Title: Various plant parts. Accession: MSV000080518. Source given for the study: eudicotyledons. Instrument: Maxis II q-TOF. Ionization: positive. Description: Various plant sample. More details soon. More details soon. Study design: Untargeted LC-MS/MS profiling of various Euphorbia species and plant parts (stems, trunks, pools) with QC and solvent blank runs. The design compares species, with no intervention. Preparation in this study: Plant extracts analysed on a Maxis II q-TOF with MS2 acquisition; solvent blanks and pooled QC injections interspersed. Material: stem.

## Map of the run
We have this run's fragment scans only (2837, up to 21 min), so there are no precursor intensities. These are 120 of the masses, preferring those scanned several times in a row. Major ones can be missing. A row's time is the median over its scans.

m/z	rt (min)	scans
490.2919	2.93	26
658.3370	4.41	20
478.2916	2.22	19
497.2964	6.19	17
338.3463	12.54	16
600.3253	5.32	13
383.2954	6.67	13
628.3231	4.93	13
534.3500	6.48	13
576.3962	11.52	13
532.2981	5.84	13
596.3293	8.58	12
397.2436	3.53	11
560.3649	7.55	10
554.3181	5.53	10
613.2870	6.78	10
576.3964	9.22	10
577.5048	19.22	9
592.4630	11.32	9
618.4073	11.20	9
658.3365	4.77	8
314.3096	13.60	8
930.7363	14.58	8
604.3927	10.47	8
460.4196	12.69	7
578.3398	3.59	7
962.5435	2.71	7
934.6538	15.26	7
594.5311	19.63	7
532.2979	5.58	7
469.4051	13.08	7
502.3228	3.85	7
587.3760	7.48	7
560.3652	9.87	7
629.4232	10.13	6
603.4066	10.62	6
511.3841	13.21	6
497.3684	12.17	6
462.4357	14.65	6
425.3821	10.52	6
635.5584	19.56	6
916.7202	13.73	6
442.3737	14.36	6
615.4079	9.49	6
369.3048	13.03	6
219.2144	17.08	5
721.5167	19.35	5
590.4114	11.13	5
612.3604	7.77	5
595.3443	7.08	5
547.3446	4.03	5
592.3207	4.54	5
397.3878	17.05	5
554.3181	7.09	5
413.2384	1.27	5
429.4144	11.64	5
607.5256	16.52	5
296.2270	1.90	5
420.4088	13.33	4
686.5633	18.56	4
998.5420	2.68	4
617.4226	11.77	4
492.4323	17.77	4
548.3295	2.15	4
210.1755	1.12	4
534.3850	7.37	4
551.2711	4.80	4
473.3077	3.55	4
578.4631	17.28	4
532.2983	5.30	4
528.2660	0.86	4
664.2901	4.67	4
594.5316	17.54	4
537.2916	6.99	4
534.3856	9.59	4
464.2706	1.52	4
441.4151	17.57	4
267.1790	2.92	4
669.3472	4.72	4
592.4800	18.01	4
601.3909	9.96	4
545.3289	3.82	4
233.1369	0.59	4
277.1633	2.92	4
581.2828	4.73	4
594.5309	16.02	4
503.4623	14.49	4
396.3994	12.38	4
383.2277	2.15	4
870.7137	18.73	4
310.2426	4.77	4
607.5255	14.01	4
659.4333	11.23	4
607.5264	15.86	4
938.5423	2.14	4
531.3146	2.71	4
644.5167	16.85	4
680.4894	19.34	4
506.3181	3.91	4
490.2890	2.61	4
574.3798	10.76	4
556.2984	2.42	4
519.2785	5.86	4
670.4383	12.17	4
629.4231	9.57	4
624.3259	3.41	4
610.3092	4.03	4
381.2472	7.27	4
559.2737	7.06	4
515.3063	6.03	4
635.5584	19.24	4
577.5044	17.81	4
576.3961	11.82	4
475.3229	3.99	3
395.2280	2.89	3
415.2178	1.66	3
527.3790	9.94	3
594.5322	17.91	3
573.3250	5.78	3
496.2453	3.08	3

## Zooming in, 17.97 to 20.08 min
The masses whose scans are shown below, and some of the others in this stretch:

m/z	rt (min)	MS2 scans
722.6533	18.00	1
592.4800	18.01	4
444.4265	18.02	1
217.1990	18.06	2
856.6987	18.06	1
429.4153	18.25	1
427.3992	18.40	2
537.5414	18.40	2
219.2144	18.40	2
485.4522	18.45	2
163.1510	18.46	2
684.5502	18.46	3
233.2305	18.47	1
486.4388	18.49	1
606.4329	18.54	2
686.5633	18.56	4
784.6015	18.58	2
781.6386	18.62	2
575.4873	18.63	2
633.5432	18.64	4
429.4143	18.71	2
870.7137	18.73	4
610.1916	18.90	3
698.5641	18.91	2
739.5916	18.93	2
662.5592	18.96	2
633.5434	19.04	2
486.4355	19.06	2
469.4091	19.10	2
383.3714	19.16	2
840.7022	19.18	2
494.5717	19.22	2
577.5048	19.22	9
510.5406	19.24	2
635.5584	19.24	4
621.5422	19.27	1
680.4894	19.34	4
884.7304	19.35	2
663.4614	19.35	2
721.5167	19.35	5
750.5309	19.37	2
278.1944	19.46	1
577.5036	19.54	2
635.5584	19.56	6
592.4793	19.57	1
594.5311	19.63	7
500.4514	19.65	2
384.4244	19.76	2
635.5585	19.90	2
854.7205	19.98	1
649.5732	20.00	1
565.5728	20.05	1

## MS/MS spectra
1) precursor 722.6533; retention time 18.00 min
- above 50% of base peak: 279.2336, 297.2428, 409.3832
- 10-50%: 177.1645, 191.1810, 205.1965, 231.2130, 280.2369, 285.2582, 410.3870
No confident match or formula.

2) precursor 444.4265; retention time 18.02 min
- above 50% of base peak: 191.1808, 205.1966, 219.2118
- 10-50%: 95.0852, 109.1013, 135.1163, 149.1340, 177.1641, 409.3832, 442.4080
Tentative formulas, best first: C29H54N3+ 0.33. Small ions: 149.1340 C11H17+.

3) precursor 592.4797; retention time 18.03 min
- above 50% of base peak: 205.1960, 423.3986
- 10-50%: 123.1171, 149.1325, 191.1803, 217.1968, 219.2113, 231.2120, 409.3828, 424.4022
Small ions: 123.1171 C9H15+.

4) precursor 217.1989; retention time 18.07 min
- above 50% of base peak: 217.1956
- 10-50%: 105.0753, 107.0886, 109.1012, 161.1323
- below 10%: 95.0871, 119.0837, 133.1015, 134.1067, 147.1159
Possibly a dimer of the ion at 109.1012. Small ions: 95.0871 C7H11+.

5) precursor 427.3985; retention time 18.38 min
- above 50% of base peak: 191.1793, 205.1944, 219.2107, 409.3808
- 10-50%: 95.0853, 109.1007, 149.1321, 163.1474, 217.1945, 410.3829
Likely formula C30H50O ([M+H]+, ion C30H51O+). A better scan would help confirm this.

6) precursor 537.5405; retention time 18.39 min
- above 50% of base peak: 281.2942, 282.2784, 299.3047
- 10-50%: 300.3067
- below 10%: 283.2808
[M+H]+ of C34H68N2O2; a weak lead is N-[2-(hexadecanoylamino)ethyl]hexadecanamide, CCCCCCCCCCCCCCCC(=O)NCCNC(=O)CCCCCCCCCCCCCCC or something close to it.

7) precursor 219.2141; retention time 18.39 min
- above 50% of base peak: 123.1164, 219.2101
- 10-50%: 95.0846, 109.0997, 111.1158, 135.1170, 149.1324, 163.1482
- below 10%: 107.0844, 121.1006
No confident match or formula.

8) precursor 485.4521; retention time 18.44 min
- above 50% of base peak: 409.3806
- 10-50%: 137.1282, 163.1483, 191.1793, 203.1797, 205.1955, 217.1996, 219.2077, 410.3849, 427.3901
Tentative composition C32H57N2O+. Another ion of the same compound would help confirm this.

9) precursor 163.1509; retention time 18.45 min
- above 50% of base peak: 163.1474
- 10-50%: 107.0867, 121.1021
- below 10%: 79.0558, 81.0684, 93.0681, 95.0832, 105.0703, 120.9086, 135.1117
Small ions: 121.1021 C9H13+, 107.0867 C8H11+, 79.0558 C6H7+.

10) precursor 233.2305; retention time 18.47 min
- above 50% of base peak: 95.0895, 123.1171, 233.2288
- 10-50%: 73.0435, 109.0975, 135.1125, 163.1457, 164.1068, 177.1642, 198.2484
No annotation.

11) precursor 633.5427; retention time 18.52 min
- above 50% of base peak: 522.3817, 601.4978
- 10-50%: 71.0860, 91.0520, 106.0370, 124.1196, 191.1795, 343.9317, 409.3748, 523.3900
Small ions: 71.0860 C5H11+.

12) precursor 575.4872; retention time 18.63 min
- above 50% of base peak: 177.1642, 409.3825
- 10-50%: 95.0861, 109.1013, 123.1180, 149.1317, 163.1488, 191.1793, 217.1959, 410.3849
Likely formula C40H62O2 ([M+H]+, ion C40H63O2+).

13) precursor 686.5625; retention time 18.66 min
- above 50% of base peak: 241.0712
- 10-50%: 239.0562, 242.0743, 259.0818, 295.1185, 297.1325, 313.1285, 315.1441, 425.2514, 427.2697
Tentative composition C39H76NO8+.

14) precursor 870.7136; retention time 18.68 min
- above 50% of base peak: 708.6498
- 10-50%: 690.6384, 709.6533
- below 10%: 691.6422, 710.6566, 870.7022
Likely formula C50H95NO10 ([M+H]+, ion C50H96NO10+).

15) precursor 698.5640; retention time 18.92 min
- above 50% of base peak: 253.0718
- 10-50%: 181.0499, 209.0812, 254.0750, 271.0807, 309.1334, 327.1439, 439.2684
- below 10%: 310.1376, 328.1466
Tentative composition C40H76NO8+. A better scan would help confirm this.

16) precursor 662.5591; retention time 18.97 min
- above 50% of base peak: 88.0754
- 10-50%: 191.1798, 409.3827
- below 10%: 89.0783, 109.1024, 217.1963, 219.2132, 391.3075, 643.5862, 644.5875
Small ions: 109.1024 C8H13+, 88.0754 C4H10NO+.

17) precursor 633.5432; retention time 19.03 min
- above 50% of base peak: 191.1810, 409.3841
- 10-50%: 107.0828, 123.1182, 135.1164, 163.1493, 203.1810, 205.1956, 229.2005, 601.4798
Small ions: 163.1493 C12H19+, 123.1182 C9H15+.

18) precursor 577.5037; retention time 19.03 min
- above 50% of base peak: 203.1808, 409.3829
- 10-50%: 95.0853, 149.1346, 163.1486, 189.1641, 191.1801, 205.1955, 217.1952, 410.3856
Tentative formulas, best first: C40H65O2+ 0.13. Small ions: 163.1486 C12H19+.

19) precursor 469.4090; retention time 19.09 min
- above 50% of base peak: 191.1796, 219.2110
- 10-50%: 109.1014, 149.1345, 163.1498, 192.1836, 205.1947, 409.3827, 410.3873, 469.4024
Likely formula C32H52O2 ([M+H]+, ion C32H53O2+).
Structure candidates for C32H52O2 [M+H]+, most likely first:
  beta-amyrin acetate, CC(=O)OC1CCC2(C)C(CCC3(C)C2CC=C2C4CC(C)(C)CCC4(C)CCC23C)C1(C)C (0.07)
  CC(=O)OC1CCC2(C)C(CCC3(C)C2CC=C2C4C(C)C(C)CCC4(C)CCC23C)C1(C)C (0.07)
  other (0.86)

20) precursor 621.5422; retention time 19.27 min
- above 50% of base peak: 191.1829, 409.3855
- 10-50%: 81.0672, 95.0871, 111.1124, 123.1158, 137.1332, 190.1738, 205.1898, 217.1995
Small ions: 137.1332 C10H17+, 95.0871 C7H11+.

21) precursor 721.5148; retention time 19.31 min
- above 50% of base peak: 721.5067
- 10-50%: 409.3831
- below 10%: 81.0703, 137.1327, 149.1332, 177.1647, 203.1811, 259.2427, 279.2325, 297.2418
Small ions: 149.1332 C11H17+, 137.1327 C10H17+, 81.0703 C6H9+.

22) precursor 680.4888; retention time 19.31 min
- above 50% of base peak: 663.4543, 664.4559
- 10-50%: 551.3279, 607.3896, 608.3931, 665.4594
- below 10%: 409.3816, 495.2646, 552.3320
Tentatively Tris(2,4-di-tert-butylphenyl)phosphate, CC(C)(C)c1ccc(OP(=O)(Oc2ccc(C(C)(C)C)cc2C(C)(C)C)Oc2ccc(C(C)(C)C)cc2C(C)(C)C)c(C(C)(C)C)c1 (C42H63O4P, [M+NH4]+).
Structure candidates for C42H63O4P [M+NH4]+, most likely first:
  Tris(2,4-di-tert-butylphenyl)phosphate, CC(C)(C)c1ccc(OP(=O)(Oc2ccc(C(C)(C)C)cc2C(C)(C)C)Oc2ccc(C(C)(C)C)cc2C(C)(C)C)c(C(C)(C)C)c1 (0.67)
  other (0.33)

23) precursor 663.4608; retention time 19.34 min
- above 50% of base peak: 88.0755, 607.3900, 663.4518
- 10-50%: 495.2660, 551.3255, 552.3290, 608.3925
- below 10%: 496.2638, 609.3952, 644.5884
Appears at about the same time as scan 22, and the two masses fit one molecule, C42H63O4P, as [M+NH4]+ there and [M+H]+ here. Tentatively Tris(2,4-di-tert-butylphenyl)phosphate, CC(C)(C)c1ccc(OP(=O)(Oc2ccc(C(C)(C)C)cc2C(C)(C)C)Oc2ccc(C(C)(C)C)cc2C(C)(C)C)c(C(C)(C)C)c1 (C42H63O4P, [M+H]+). A better scan would help confirm this.
Structure candidates for C42H63O4P [M+H]+, most likely first:
  Tris(2,4-di-tert-butylphenyl)phosphate, CC(C)(C)c1ccc(OP(=O)(Oc2ccc(C(C)(C)C)cc2C(C)(C)C)Oc2ccc(C(C)(C)C)cc2C(C)(C)C)c(C(C)(C)C)c1 (0.67)
  other (0.33)

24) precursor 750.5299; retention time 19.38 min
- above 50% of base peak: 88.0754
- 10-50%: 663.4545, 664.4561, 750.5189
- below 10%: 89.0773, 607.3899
Tentative formulas, best first: C46H72NO7+ 0.12. Small ions: 88.0754 C4H10NO+.

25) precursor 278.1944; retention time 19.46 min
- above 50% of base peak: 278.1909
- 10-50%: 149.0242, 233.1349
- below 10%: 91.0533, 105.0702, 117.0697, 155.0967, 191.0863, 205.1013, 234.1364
Tentative formulas, best first: C17H28NS+ 0.34. Losses from the precursor: C2H7N to 233.1349.

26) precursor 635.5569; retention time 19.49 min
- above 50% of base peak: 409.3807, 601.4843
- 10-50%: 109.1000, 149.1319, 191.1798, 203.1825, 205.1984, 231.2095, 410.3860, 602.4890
Not annotated.

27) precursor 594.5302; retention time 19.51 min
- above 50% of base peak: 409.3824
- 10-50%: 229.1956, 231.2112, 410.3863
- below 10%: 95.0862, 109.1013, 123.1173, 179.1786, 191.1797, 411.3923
Tentative formulas, best first: C40H68NO2+ 0.18. Small ions: 123.1173 C9H15+, 95.0862 C7H11+.

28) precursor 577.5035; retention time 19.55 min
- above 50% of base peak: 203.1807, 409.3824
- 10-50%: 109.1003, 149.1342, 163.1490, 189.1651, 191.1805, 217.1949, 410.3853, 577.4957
Small ions: 163.1490 C12H19+.

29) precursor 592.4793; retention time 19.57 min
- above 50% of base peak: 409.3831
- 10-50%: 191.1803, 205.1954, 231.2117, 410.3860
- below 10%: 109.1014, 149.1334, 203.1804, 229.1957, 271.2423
Small ions: 149.1334 C11H17+.

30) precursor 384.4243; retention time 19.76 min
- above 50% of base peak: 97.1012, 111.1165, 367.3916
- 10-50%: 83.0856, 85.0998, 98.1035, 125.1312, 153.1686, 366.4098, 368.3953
Likely formula C25H53NO ([M+H]+, ion C25H54NO+).

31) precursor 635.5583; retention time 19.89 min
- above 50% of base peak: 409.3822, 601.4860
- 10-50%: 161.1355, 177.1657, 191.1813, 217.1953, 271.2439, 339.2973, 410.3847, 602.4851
Unknown.

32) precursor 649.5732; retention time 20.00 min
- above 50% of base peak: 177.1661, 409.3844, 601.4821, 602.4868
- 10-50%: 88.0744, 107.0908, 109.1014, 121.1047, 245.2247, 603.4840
Small ions: 109.1014 C8H13+, 88.0744 C4H10NO+.

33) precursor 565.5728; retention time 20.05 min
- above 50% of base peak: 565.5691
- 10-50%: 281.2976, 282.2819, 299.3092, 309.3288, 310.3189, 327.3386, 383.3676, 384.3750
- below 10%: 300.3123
The ion is C36H73N2O2+. A better scan would help confirm this.

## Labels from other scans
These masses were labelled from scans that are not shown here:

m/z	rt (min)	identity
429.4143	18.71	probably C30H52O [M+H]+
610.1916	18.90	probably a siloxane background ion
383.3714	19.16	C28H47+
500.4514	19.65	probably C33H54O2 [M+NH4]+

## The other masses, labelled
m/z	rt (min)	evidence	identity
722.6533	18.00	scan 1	not assigned
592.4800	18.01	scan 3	not assigned
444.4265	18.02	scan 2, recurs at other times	not assigned (perhaps background, or a peak's tail)
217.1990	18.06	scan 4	not assigned
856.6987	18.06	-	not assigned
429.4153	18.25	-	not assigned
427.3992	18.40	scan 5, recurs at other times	probably C30H50O [M+H]+ (perhaps background, or a peak's tail)
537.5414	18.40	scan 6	tentatively N-[2-(hexadecanoylamino)ethyl]hexadecanamide or an isomer, C34H68N2O2 [M+H]+, usually a lab contaminant
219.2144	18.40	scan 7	not assigned
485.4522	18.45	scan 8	tentatively C32H57N2O+
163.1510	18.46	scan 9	not assigned
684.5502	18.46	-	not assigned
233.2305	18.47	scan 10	not assigned
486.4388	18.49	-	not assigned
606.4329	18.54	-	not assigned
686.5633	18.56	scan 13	tentatively C39H76NO8+
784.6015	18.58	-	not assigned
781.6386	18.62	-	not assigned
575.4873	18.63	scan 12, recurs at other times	probably C40H62O2 [M+H]+ (perhaps background, or a peak's tail)
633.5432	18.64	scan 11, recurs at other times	not assigned (perhaps background, or a peak's tail)
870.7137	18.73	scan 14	probably C50H95NO10 [M+H]+
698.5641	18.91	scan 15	tentatively C40H76NO8+
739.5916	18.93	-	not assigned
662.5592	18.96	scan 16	not assigned
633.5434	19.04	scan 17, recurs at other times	not assigned (perhaps background, or a peak's tail)
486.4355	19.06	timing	probably [M+NH4]+ of the molecule that gives 469.4091 (C32H52O2)
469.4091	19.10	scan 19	probably C32H52O2 [M+H]+
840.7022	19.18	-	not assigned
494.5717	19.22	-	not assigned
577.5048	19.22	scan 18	not assigned
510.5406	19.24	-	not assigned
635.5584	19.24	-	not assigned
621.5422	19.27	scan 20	not assigned
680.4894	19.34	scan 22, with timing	probably [M+NH4]+ of the molecule that gives 663.4614 (tentatively Tris(2,4-di-tert-butylphenyl)phosphate), usually a lab contaminant
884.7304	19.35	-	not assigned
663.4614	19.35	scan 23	tentatively Tris(2,4-di-tert-butylphenyl)phosphate, C42H63O4P [M+H]+, usually a lab contaminant
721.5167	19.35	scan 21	not assigned
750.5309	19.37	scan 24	not assigned
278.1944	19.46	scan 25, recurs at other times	not assigned (perhaps background, or a peak's tail)
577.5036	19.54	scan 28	not assigned
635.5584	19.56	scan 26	not assigned
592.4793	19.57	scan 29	not assigned
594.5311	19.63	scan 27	not assigned
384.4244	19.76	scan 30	probably C25H53NO [M+H]+
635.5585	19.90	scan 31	not assigned
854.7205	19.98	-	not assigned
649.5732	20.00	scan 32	not assigned
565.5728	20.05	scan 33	probably C36H73N2O2+

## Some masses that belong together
- At 19.10 min, 2 masses probably come from one molecule, C32H52O2: 469.4091 [M+H]+ and 486.4355 [M+NH4]+.
- At 19.35 min, 2 masses probably come from one molecule, tentatively Tris(2,4-di-tert-butylphenyl)phosphate (C42H63O4P), usually a lab contaminant: 663.4614 [M+H]+ and 680.4894 [M+NH4]+.